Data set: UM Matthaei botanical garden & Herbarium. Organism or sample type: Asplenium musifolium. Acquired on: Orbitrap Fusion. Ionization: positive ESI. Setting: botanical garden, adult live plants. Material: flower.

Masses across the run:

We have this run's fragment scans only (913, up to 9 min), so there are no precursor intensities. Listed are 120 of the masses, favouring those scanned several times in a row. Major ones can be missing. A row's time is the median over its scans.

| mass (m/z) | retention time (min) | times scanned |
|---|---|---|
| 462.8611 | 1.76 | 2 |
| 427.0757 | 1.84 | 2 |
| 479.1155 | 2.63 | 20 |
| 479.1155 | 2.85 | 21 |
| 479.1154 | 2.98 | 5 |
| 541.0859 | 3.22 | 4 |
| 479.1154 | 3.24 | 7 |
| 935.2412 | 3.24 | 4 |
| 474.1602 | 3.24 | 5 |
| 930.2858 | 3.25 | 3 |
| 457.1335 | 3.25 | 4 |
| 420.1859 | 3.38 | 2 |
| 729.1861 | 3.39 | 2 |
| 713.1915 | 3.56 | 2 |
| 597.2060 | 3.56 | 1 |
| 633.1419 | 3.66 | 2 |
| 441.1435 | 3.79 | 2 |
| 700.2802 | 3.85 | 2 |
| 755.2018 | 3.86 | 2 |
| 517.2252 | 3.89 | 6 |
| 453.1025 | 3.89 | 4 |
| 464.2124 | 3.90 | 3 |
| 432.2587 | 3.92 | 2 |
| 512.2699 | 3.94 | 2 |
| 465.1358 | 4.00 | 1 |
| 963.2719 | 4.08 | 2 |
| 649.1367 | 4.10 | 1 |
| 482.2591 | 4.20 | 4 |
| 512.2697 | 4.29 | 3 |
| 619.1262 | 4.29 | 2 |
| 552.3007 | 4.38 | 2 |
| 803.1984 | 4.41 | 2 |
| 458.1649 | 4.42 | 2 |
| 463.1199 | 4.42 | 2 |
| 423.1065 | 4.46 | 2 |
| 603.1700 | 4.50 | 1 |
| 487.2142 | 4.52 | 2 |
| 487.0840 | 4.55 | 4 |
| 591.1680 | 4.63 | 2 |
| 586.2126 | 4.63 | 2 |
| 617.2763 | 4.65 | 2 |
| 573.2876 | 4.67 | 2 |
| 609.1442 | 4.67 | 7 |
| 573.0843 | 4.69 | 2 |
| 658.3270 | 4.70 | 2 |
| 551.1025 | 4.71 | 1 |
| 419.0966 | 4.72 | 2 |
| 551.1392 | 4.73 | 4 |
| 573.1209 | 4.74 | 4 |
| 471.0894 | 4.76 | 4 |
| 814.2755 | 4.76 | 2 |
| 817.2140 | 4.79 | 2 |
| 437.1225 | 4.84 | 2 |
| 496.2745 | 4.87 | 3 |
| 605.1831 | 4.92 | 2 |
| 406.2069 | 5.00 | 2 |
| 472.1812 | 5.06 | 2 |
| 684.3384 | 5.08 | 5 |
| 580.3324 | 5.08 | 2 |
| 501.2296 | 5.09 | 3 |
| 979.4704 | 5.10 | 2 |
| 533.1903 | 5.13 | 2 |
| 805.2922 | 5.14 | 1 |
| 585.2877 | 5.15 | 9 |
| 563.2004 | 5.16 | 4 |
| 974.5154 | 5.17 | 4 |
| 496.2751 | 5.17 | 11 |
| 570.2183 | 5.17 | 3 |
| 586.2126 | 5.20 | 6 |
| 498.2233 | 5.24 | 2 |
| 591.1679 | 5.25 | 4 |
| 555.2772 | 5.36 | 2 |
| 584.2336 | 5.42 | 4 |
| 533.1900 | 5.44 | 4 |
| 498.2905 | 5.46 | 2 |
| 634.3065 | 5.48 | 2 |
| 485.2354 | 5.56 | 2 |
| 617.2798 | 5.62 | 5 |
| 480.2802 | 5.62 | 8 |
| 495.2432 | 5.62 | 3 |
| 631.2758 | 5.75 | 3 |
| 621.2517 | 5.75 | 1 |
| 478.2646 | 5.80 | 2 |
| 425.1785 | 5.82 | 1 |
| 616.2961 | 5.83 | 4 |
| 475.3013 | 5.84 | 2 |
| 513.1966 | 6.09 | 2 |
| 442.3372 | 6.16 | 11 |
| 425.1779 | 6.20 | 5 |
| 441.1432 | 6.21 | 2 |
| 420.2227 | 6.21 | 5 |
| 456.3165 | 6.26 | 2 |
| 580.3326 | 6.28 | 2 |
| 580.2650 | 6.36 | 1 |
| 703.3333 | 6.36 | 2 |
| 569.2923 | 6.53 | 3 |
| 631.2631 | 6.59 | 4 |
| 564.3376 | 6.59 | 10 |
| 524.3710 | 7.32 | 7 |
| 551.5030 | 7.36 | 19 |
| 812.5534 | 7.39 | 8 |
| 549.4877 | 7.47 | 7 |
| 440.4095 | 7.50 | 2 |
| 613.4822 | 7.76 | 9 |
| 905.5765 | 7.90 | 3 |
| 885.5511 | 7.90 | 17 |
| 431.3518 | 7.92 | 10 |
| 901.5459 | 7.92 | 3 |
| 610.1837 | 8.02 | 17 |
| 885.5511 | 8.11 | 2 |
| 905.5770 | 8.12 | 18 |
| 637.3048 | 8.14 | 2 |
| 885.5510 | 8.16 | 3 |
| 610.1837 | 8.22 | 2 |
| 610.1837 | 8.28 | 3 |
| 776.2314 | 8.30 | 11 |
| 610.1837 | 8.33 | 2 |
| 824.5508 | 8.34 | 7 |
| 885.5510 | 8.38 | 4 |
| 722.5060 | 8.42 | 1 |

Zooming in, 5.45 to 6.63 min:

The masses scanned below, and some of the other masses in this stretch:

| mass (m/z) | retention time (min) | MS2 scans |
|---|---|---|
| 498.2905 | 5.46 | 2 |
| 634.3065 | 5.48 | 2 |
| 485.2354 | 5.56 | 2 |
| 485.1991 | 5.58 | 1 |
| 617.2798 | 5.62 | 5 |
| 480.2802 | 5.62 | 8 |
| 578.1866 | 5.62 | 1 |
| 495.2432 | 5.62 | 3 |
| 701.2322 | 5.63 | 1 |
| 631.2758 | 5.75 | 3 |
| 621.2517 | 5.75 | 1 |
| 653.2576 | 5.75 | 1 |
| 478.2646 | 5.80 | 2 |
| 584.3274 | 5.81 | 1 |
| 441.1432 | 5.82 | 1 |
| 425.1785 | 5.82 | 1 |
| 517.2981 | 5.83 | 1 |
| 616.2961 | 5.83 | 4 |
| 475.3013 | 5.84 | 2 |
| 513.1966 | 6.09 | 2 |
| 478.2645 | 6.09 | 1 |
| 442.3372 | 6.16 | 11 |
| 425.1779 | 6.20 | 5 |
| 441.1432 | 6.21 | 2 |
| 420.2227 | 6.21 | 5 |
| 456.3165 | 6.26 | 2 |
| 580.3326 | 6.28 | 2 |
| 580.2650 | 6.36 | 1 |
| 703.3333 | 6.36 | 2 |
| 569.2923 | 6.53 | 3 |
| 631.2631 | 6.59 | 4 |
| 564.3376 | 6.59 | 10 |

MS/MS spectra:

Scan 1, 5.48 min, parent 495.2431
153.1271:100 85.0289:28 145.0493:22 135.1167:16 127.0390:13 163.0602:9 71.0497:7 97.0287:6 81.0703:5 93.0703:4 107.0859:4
The ion is C22H39O12+. Confidence 0.99.
Annotated peaks: 71.0497 = C4H7O+ | 81.0703 = C6H9+ | 85.0289 = C4H5O2+ | 93.0703 = C7H9+ | 97.0287 = C5H5O2+ | 127.0390 = C6H7O3+ | 135.1167 = C10H15+ | 145.0493 = C6H9O4+ | 153.1271 = C10H17O+ | 163.0602 = C6H11O5+

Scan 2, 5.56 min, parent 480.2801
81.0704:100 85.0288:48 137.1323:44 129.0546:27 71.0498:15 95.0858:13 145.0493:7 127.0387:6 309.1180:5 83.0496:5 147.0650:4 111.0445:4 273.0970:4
Level 3: related to the [M+NH4]+ ion of Linalyl beta-vicianoside, C=CC(C)(CCC=C(C)C)OC1OC(COC2OCC(O)C(O)C2O)C(O)C(O)C1O, with +CH2 (+14.0157 Da). That gives C22H38O10 ([M+NH4]+). Reads as one more CH2 (methylated form or homolog). The scaffold is a hypothesis.
Annotated peaks: 71.0498 = C4H7O+ | 81.0704 = C6H9+ | 83.0496 = C5H7O+ | 85.0288 = C4H5O2+ | 95.0858 = C7H11+ | 111.0445 = C6H7O2+ | 127.0387 = C6H7O3+ | 129.0546 = C6H9O3+ | 137.1323 = C10H17+ | 145.0493 = C6H9O4+ | 147.0650 = C6H11O4+ | 309.1180 = C12H21O9+

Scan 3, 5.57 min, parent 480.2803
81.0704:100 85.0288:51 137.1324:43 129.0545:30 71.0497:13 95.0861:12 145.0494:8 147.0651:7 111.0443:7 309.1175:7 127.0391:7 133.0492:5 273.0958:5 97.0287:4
Level 3: related to the [M+NH4]+ ion of Linalyl beta-vicianoside, C=CC(C)(CCC=C(C)C)OC1OC(COC2OCC(O)C(O)C2O)C(O)C(O)C1O, with +CH2 (+14.0157 Da). Formula C22H38O10, [M+NH4]+. Reads as one more CH2 (methylated form or homolog). Treat the relationship as a lead only.
Annotated peaks: 71.0497 = C4H7O+ | 81.0704 = C6H9+ | 85.0288 = C4H5O2+ | 95.0861 = C7H11+ | 97.0287 = C5H5O2+ | 111.0443 = C6H7O2+ | 127.0391 = C6H7O3+ | 129.0545 = C6H9O3+ | 133.0492 = C5H9O4+ | 137.1324 = C10H17+ | 145.0494 = C6H9O4+ | 147.0651 = C6H11O4+ | 309.1175 = C12H21O9+

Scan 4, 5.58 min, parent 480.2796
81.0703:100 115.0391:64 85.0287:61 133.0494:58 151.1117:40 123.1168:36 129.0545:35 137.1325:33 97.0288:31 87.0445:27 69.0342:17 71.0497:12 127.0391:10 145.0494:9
Likely formula C22H38O10 ([M+NH4]+, ion C22H42NO10+). Confidence 0.99.
Candidates for C22H38O10 [M+NH4]+, with the chance of each: Linalool-3-Rutinoside, C=CC(C)(CCC=C(C)C)OC1OC(COC2OC(C)C(O)C(O)C2O)C(O)C(O)C1O: 0.07 | C=CC(C)(CCC=C(C)C)OC1OC(CO)C(O)C(O)C1OC1OC(C)C(O)C(O)C1O: 0.04 | CC(C)=CCCCC(C)=CCOC1OC(COC2OCC(O)(CO)C2O)C(O)C(O)C1O (in silico): 0.04 | Neryl rhamnosyl-glucoside, CC(C)=CCCC(C)=CCOC1OC(COC2OC(C)C(O)C(O)C2O)C(O)C(O)C1O: 0.03 | none of these: 0.82
Annotated peaks: 69.0342 = C4H5O+ | 71.0497 = C4H7O+ | 81.0703 = C6H9+ | 85.0287 = C4H5O2+ | 87.0445 = C4H7O2+ | 97.0288 = C5H5O2+ | 115.0391 = C5H7O3+ | 123.1168 = C9H15+ | 127.0391 = C6H7O3+ | 129.0545 = C6H9O3+ | 133.0494 = C5H9O4+ | 137.1325 = C10H17+ | 145.0494 = C6H9O4+ | 151.1117 = C10H15O+

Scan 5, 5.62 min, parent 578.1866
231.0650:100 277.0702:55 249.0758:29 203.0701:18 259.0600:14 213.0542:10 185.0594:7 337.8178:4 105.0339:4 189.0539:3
Tentative composition C27H32NO13+. Confidence 0.86.
Annotated peaks: 185.0594 = C12H9O2+ | 203.0701 = C12H11O3+ | 213.0542 = C13H9O3+ | 231.0650 = C13H11O4+ | 249.0758 = C13H13O5+ | 259.0600 = C14H11O5+ | 277.0702 = C14H13O6+

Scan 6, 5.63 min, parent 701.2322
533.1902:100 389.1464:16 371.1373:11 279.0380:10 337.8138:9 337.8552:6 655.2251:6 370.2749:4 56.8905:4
Formula candidates: C35H38N2NaO12+ 0.53; C31H42ClN2O14+ 0.10; C32H37N4O14+ 0.08. The first would be C35H38N2O12 as [M+Na]+. Under C35H38N2NaO12+: assigned product ions: 655.2251 C34H36N2NaO10+, 371.1373 C21H20N2NaO3+, 279.0380 C13H8N2NaO4+.

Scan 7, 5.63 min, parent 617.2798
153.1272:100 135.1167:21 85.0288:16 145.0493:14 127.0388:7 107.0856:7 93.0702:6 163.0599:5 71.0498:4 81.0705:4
Tentative composition C29H45O14+. Confidence 0.73.
Annotated peaks: 71.0498 = C4H7O+ | 81.0705 = C6H9+ | 85.0288 = C4H5O2+ | 93.0702 = C7H9+ | 107.0856 = C8H11+ | 127.0388 = C6H7O3+ | 135.1167 = C10H15+ | 145.0493 = C6H9O4+ | 153.1272 = C10H17O+ | 163.0599 = C6H11O5+

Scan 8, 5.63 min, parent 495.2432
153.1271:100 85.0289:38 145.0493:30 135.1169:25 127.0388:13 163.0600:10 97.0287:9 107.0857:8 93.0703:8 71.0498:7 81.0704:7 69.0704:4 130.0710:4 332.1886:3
Likely formula C22H38O12 ([M+H]+, ion C22H39O12+). Confidence 0.72.
Annotated peaks: 69.0704 = C5H9+ | 71.0498 = C4H7O+ | 81.0704 = C6H9+ | 85.0289 = C4H5O2+ | 93.0703 = C7H9+ | 97.0287 = C5H5O2+ | 107.0857 = C8H11+ | 127.0388 = C6H7O3+ | 135.1169 = C10H15+ | 145.0493 = C6H9O4+ | 153.1271 = C10H17O+ | 163.0600 = C6H11O5+

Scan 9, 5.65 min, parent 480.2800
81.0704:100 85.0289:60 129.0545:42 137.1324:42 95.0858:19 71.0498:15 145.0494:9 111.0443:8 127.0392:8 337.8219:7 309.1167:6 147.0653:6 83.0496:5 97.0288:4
Level 3: related to the [M+NH4]+ ion of Linalyl beta-vicianoside, C=CC(C)(CCC=C(C)C)OC1OC(COC2OCC(O)C(O)C2O)C(O)C(O)C1O, with +CH2 (+14.0157 Da). So [M+NH4]+ of C22H38O10. Likely change: one more CH2 (methylated form or homolog). Treat the relationship as a lead only.
Annotated peaks: 71.0498 = C4H7O+ | 81.0704 = C6H9+ | 83.0496 = C5H7O+ | 85.0289 = C4H5O2+ | 95.0858 = C7H11+ | 97.0288 = C5H5O2+ | 111.0443 = C6H7O2+ | 127.0392 = C6H7O3+ | 129.0545 = C6H9O3+ | 137.1324 = C10H17+ | 145.0494 = C6H9O4+ | 147.0653 = C6H11O4+

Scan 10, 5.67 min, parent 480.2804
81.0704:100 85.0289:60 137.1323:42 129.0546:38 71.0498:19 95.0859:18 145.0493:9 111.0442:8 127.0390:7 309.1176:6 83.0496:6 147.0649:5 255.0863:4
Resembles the [M+NH4]+ spectrum of Linalyl beta-vicianoside (C=CC(C)(CCC=C(C)C)OC1OC(COC2OCC(O)C(O)C2O)C(O)C(O)C1O, m/z 466.2647); the precursor differs by +CH2. Ion C22H42NO10+, neutral C22H38O10. Reads as one more CH2 (methylated form or homolog). The scaffold is a hypothesis.
Annotated peaks: 71.0498 = C4H7O+ | 81.0704 = C6H9+ | 83.0496 = C5H7O+ | 85.0289 = C4H5O2+ | 95.0859 = C7H11+ | 111.0442 = C6H7O2+ | 127.0390 = C6H7O3+ | 129.0546 = C6H9O3+ | 137.1323 = C10H17+ | 145.0493 = C6H9O4+ | 147.0649 = C6H11O4+ | 255.0863 = C12H15O6+ | 309.1176 = C12H21O9+

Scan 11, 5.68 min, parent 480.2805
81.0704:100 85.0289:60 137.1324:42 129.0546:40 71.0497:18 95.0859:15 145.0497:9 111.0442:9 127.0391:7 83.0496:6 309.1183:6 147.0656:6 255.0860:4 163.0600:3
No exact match. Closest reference: Linalyl beta-vicianoside, C=CC(C)(CCC=C(C)C)OC1OC(COC2OCC(O)C(O)C2O)C(O)C(O)C1O ([M+NH4]+ 466.2647), shifted by +14.0157 (+CH2). Formula C22H38O10, [M+NH4]+. Most simply one more CH2 (methylated form or homolog), position undetermined. The link is tentative.
Annotated peaks: 71.0497 = C4H7O+ | 81.0704 = C6H9+ | 83.0496 = C5H7O+ | 85.0289 = C4H5O2+ | 95.0859 = C7H11+ | 111.0442 = C6H7O2+ | 127.0391 = C6H7O3+ | 129.0546 = C6H9O3+ | 137.1324 = C10H17+ | 145.0497 = C6H9O4+ | 147.0656 = C6H11O4+ | 163.0600 = C6H11O5+ | 255.0860 = C12H15O6+ | 309.1183 = C12H21O9+

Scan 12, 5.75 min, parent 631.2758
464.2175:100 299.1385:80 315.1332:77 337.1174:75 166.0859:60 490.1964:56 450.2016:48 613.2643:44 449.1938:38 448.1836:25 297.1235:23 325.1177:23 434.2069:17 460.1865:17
[M+H]+ of C34H38N4O8; a weak lead is Brassica napus non-fluorescent chlorophyll catabolite 3, C=CC1=C(C)C(Cc2[nH]c(C3c4[nH]c(Cc5[nH]c(C=O)c(C)c5CCO)c(C)c4C(=O)C3C(=O)O)c(CCC(=O)O)c2C)NC1=O or something close to it. Confidence 0.51.
Candidates for C34H38N4O8 [M+H]+, with the chance of each: Brassica napus non-fluorescent chlorophyll catabolite 3, C=CC1=C(C)C(Cc2[nH]c(C3c4[nH]c(Cc5[nH]c(C=O)c(C)c5CCO)c(C)c4C(=O)C3C(=O)O)c(CCC(=O)O)c2C)NC1=O: 0.42 | none of these: 0.58
Annotated peaks: 166.0859 = C9H12NO2+ | 297.1235 = C17H17N2O3+ | 299.1385 = C17H19N2O3+ | 315.1332 = C17H19N2O4+ | 325.1177 = C18H17N2O4+ | 337.1174 = C19H17N2O4+ | 434.2069 = C25H28N3O4+ | 448.1836 = C22H28N2O8+• | 449.1938 = C22H29N2O8+ | 450.2016 = C25H28N3O5+ | 460.1865 = C26H26N3O5+ | 464.2175 = C26H30N3O5+ | 490.1964 = C27H28N3O6+ | 613.2643 = C34H37N4O7+ loss of H2O

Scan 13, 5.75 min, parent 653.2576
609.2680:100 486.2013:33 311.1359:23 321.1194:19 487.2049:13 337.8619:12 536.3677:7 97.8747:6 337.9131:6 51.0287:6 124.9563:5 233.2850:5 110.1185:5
Appears at about the same time as scan 12, and together they fit one molecule, C34H38N4O8, as [M+H]+ there and [M+Na]+ here. The ion is then C34H38N4NaO8+.
Annotated peaks: 321.1194 = C14H17N4O5+ | 609.2680 = C33H38N4NaO6+ loss of CO2

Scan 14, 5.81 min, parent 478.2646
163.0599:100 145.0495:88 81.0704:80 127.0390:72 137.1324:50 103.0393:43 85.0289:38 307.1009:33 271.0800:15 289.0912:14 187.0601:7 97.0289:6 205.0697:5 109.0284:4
[M+NH4]+ of C22H36O10; a weak lead is C=CC(C)(CCC=C(C)C)OC1OC(COC(=O)CC(C)(O)CC(=O)O)C(O)C(O)C1O or something close to it. Confidence 0.51.
Candidates for C22H36O10 [M+NH4]+, with the chance of each: C=CC(C)(CCC=C(C)C)OC1OC(COC(=O)CC(C)(O)CC(=O)O)C(O)C(O)C1O: 0.37 | CC(C)=CCCC(C)=CCOC1OC(COC(=O)CC(C)(O)CC(=O)O)C(O)C(O)C1O (in silico): 0.03 | none of these: 0.60
Annotated peaks: 81.0704 = C6H9+ | 85.0289 = C4H5O2+ | 97.0289 = C5H5O2+ | 103.0393 = C4H7O3+ | 127.0390 = C6H7O3+ | 137.1324 = C10H17+ | 145.0495 = C6H9O4+ | 163.0599 = C6H11O5+ | 187.0601 = C8H11O5+ | 289.0912 = C12H17O8+

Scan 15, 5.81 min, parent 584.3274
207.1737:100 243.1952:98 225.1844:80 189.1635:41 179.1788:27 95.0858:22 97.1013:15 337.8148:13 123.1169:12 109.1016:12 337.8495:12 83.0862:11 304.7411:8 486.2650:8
Likely formula C26H46O13 ([M+NH4]+, ion C26H50NO13+). Confidence 0.95.
Annotated peaks: 83.0862 = C6H11+ | 95.0858 = C7H11+ | 97.1013 = C7H13+ | 109.1016 = C8H13+ | 123.1169 = C9H15+ | 179.1788 = C13H23+ | 189.1635 = C14H21+ | 207.1737 = C14H23O+ | 225.1844 = C14H25O2+ | 243.1952 = C14H27O3+

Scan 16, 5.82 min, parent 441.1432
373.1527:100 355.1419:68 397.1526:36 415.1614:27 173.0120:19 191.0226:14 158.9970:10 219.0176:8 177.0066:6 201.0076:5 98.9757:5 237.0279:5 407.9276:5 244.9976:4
Mass differences fit CO2 to 397.1526, C3H2O3 to 355.1419. Formula candidates: C18H25N4O7S+ 0.20.

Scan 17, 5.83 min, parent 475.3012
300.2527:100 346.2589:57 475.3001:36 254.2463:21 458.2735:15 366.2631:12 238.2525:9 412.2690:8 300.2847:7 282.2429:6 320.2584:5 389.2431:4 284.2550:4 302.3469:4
Tentative composition C23H43N2O8+. Confidence 0.51.
Annotated peaks: 238.2525 = C16H32N+ | 282.2429 = C17H32NO2+ | 300.2527 = C17H34NO3+ | 320.2584 = C20H34NO2+ | 346.2589 = C18H36NO5+ | 366.2631 = C21H36NO4+ | 389.2431 = C22H33N2O4+ | 412.2690 = C22H38NO6+ loss of CH5NO2 | 458.2735 = C23H40NO8+ loss of NH3 | 475.3001 = C23H43N2O8+ precursor

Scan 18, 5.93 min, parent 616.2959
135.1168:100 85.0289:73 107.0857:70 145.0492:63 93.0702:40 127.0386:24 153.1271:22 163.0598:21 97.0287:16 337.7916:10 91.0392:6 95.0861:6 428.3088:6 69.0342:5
Likely formula C29H42O13 ([M+NH4]+, ion C29H46NO13+). Confidence 0.98.
Annotated peaks: 69.0342 = C4H5O+ | 85.0289 = C4H5O2+ | 91.0392 = C3H7O3+ | 93.0702 = C7H9+ | 95.0861 = C7H11+ | 97.0287 = C5H5O2+ | 107.0857 = C8H11+ | 127.0386 = C6H7O3+ | 135.1168 = C10H15+ | 145.0492 = C6H9O4+ | 153.1271 = C10H17O+ | 163.0598 = C6H11O5+

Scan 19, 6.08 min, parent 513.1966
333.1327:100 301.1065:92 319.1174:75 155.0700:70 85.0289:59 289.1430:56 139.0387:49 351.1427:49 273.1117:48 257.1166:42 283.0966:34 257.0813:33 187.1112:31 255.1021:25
Likely formula C24H32O12 ([M+H]+, ion C24H33O12+). Confidence 0.78.
Annotated peaks: 85.0289 = C4H5O2+ | 139.0387 = C7H7O3+ | 155.0700 = C8H11O3+ | 187.1112 = C13H15O+ | 255.1021 = C16H15O3+ | 257.0813 = C15H13O4+ | 257.1166 = C16H17O3+ | 273.1117 = C16H17O4+ | 289.1430 = C17H21O4+ | 301.1065 = C17H17O5+ | 319.1174 = C17H19O6+ | 333.1327 = C18H21O6+ | 351.1427 = C18H23O7+

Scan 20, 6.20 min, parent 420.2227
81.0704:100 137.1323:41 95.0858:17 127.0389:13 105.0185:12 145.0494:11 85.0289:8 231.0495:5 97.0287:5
Likely formula C19H30O9 ([M+NH4]+, ion C19H34NO9+). Confidence 0.98.
Candidates for C19H30O9 [M+NH4]+, with the chance of each: C=CC(C)(CCC=C(C)C)OC1OC(COC(=O)CC(=O)O)C(O)C(O)C1O: 0.44 | CC(C)=CCCC(C)=CCOC1OC(COC(=O)CC(=O)O)C(O)C(O)C1O: 0.33 | none of these: 0.23
Annotated peaks: 81.0704 = C6H9+ | 85.0289 = C4H5O2+ | 95.0858 = C7H11+ | 97.0287 = C5H5O2+ | 105.0185 = C3H5O4+ | 127.0389 = C6H7O3+ | 137.1323 = C10H17+ | 145.0494 = C6H9O4+ | 231.0495 = C9H11O7+

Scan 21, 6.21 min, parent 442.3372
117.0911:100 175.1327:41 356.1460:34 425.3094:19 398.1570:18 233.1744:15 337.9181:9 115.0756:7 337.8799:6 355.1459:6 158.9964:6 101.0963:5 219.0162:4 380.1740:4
[M+NH4]+ of C21H44O8, probably PPG (7), CC(O)COC(C)COC(C)COC(C)COC(C)COC(C)COC(C)CO. Confidence 0.73.
Candidates for C21H44O8 [M+NH4]+, with the chance of each: PPG (7), CC(O)COC(C)COC(C)COC(C)COC(C)COC(C)COC(C)CO: 0.73 | CC(O)COCC(C)OCC(C)OCC(C)OCC(C)OCC(C)OCC(C)O: 0.04 | none of these: 0.23
Annotated peaks: 101.0963 = C6H13O+ | 115.0756 = C6H11O2+ | 117.0911 = C6H13O2+ | 175.1327 = C9H19O3+ | 233.1744 = C12H25O4+ | 425.3094 = C21H45O8+ loss of NH3

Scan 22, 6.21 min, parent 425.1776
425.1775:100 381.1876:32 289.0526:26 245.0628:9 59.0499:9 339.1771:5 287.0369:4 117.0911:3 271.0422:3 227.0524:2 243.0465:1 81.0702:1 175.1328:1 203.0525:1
Comes out with scan 20, and together they fit one molecule, C19H30O9, as [M+NH4]+ there and [M+Na]+ here. [M+Na]+ of C19H30O9; a weak lead is C=CC(C)(CCC=C(C)C)OC1OC(COC(=O)CC(=O)O)C(O)C(O)C1O or something close to it. Confidence 0.51.
Candidates for C19H30O9 [M+Na]+, with the chance of each: C=CC(C)(CCC=C(C)C)OC1OC(COC(=O)CC(=O)O)C(O)C(O)C1O: 0.40 | CC(C)=CCCC(C)=CCOC1OC(COC(=O)CC(=O)O)C(O)C(O)C1O: 0.19 | none of these: 0.41
Annotated peaks: 59.0499 = C3H7O+ | 117.0911 = C6H13O2+ | 227.0524 = C8H12NaO6+ | 245.0628 = C8H14NaO7+ | 271.0422 = C9H12NaO8+ | 287.0369 = C9H12NaO9+ | 289.0526 = C9H14NaO9+ | 339.1771 = C16H28NaO6+ loss of C3H2O3 | 381.1876 = C18H30NaO7+ loss of CO2 | 425.1775 = C19H30NaO9+ precursor

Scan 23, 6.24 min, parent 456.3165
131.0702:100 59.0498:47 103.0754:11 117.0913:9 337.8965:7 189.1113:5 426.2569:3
Likely formula C21H42O9 ([M+NH4]+, ion C21H46NO9+). Confidence 0.99.
Candidates for C21H42O9 [M+NH4]+, with the chance of each: CC(O)COC(C)COC(C)COC(C)COC(C)COC(C)COC(C)C(=O)O (in silico): 0.15 | CC(O)COC(C)COC(C)COC(C)COC(C)COC(C)COCCC(=O)O: 0.05 | none of these: 0.80
Annotated peaks: 59.0498 = C3H7O+ | 103.0754 = C5H11O2+ | 117.0913 = C6H13O2+ | 131.0702 = C6H11O3+

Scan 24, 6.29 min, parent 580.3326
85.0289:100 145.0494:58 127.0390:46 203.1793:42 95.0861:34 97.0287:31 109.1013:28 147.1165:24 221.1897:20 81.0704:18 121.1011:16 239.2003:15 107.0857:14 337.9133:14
Likely formula C27H46O12 ([M+NH4]+, ion C27H50NO12+). Confidence 0.96.
Annotated peaks: 81.0704 = C6H9+ | 85.0289 = C4H5O2+ | 95.0861 = C7H11+ | 97.0287 = C5H5O2+ | 107.0857 = C8H11+ | 109.1013 = C8H13+ | 121.1011 = C9H13+ | 127.0390 = C6H7O3+ | 145.0494 = C6H9O4+ | 147.1165 = C11H15+ | 203.1793 = C15H23+ | 221.1897 = C15H25O+ | 239.2003 = C15H27O2+

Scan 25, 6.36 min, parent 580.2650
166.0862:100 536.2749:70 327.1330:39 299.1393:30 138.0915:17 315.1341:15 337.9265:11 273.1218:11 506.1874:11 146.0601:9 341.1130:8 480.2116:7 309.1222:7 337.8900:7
Mass differences fit CO2 to 536.2749. Formula candidates: C31H38N3O8+ 0.23; C29H37F3N3O6+ 0.10.

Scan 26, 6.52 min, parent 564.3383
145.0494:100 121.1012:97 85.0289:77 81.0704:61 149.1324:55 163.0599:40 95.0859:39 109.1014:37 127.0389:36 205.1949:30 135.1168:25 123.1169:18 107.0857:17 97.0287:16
[M+NH4]+ of C27H46O11; a weak lead is CC(C)=CCCC(C)=CCCC(C)=CCOC1OC(CO)C(OC2OC(CO)C(O)C(O)C2O)C(O)C1O or something close to it. Confidence 0.51.
Candidates for C27H46O11 [M+NH4]+, with the chance of each: CC(C)=CCCC(C)=CCCC(C)=CCOC1OC(CO)C(OC2OC(CO)C(O)C(O)C2O)C(O)C1O: 0.16 | CC(C)=CCCC(C)=CCCC(C)=CCOC1OC(COC2OC(CO)C(O)C(O)C2O)C(O)C(O)C1O (in silico): 0.04 | none of these: 0.80
Annotated peaks: 81.0704 = C6H9+ | 85.0289 = C4H5O2+ | 95.0859 = C7H11+ | 97.0287 = C5H5O2+ | 107.0857 = C8H11+ | 109.1014 = C8H13+ | 121.1012 = C9H13+ | 123.1169 = C9H15+ | 127.0389 = C6H7O3+ | 135.1168 = C10H15+ | 145.0494 = C6H9O4+ | 149.1324 = C11H17+ | 163.0599 = C6H11O5+ | 205.1949 = C15H25+

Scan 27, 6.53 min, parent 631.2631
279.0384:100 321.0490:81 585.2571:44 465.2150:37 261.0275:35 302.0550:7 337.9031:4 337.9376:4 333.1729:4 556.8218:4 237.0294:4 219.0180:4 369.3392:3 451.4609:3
Tentative composition C31H42NaO12+. The selected precursor is its M+2 isotope peak.

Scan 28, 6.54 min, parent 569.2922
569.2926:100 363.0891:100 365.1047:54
Appears at about the same time as scan 26, and the two masses fit one molecule, C27H46O11, as [M+NH4]+ there and [M+Na]+ here. So this ion is probably C27H46NaO11+.
Annotated peaks: 363.0891 = C12H20NaO11+ | 365.1047 = C12H22NaO11+ | 569.2926 = C27H46NaO11+ precursor

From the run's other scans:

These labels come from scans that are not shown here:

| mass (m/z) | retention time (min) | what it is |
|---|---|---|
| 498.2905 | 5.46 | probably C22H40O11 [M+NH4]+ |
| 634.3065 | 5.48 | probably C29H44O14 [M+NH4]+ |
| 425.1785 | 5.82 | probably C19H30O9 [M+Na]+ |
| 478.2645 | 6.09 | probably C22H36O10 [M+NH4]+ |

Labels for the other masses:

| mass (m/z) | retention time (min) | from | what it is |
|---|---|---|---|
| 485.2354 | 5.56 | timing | probably [M+Na]+ of the molecule that gives 480.2802 (C22H38O10) |
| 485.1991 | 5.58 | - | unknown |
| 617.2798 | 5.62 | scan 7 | tentatively C29H45O14+ |
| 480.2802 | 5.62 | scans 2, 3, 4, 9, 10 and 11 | probably C22H38O10 [M+NH4]+ |
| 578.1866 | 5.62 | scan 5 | tentatively C27H32NO13+ |
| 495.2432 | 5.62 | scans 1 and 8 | probably C22H38O12 [M+H]+ |
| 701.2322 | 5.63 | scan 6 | unknown |
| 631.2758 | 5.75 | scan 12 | tentatively Brassica napus non-fluorescent chlorophyll catabolite 3 or an isomer, C34H38N4O8 [M+H]+ |
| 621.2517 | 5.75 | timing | probably [M+Na]+ of the molecule that gives 616.2961 (C29H42O13) |
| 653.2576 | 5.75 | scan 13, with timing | probably [M+Na]+ of the molecule that gives 631.2758 (C34H38N4O8) |
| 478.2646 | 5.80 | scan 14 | tentatively C=CC(C)(CCC=C(C)C)OC1OC(COC(=O)CC(C)(O)CC(=O)O)C(O)C(O)C1O or an isomer, C22H36O10 [M+NH4]+ |
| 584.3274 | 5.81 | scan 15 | probably C26H46O13 [M+NH4]+ |
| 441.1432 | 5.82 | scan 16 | unknown |
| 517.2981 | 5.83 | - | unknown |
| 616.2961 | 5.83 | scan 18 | probably C29H42O13 [M+NH4]+ |
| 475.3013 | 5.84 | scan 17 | tentatively C23H43N2O8+ |
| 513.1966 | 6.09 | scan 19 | probably C24H32O12 [M+H]+ |
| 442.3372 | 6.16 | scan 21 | likely PPG (7), C21H44O8 [M+NH4]+, usually a lab contaminant |
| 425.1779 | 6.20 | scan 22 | tentatively C=CC(C)(CCC=C(C)C)OC1OC(COC(=O)CC(=O)O)C(O)C(O)C1O or an isomer, C19H30O9 [M+Na]+ |
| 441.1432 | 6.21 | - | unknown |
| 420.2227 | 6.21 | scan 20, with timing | probably [M+NH4]+ of the molecule that gives 425.1779 (C19H30O9) |
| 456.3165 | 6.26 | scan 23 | probably C21H42O9 [M+NH4]+ |
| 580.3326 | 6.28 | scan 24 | probably C27H46O12 [M+NH4]+ |
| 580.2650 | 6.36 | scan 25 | unknown |
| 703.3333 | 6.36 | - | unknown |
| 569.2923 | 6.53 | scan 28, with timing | probably [M+Na]+ of the molecule that gives 564.3376 (C27H46O11) |
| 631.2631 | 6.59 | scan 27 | perhaps an isotope peak of C31H42NaO12+ |
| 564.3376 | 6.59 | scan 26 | tentatively CC(C)=CCCC(C)=CCCC(C)=CCOC1OC(CO)C(OC2OC(CO)C(O)C(O)C2O)C(O)C1O or an isomer, C27H46O11 [M+NH4]+ |

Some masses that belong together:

- At 5.62 min, 2 masses probably come from one molecule, C22H38O10: 480.2802 [M+NH4]+ and 485.2354 [M+Na]+.
- At 5.75 min, 2 masses probably come from one molecule, tentatively Brassica napus non-fluorescent chlorophyll catabolite 3 or an isomer (C34H38N4O8): 631.2758 [M+H]+ and 653.2576 [M+Na]+.
- At 5.83 min, 2 masses probably come from one molecule, C29H42O13: 616.2961 [M+NH4]+ and 621.2517 [M+Na]+.
- At 6.20 min, 2 masses probably come from one molecule, tentatively C=CC(C)(CCC=C(C)C)OC1OC(COC(=O)CC(=O)O)C(O)C(O)C1O or an isomer (C19H30O9): 425.1779 [M+Na]+ and 420.2227 [M+NH4]+.
- At 6.59 min, 2 masses probably come from one molecule, tentatively CC(C)=CCCC(C)=CCCC(C)=CCOC1OC(CO)C(OC2OC(CO)C(O)C(O)C2O)C(O)C1O or an isomer (C27H46O11): 564.3376 [M+NH4]+ and 569.2923 [M+Na]+.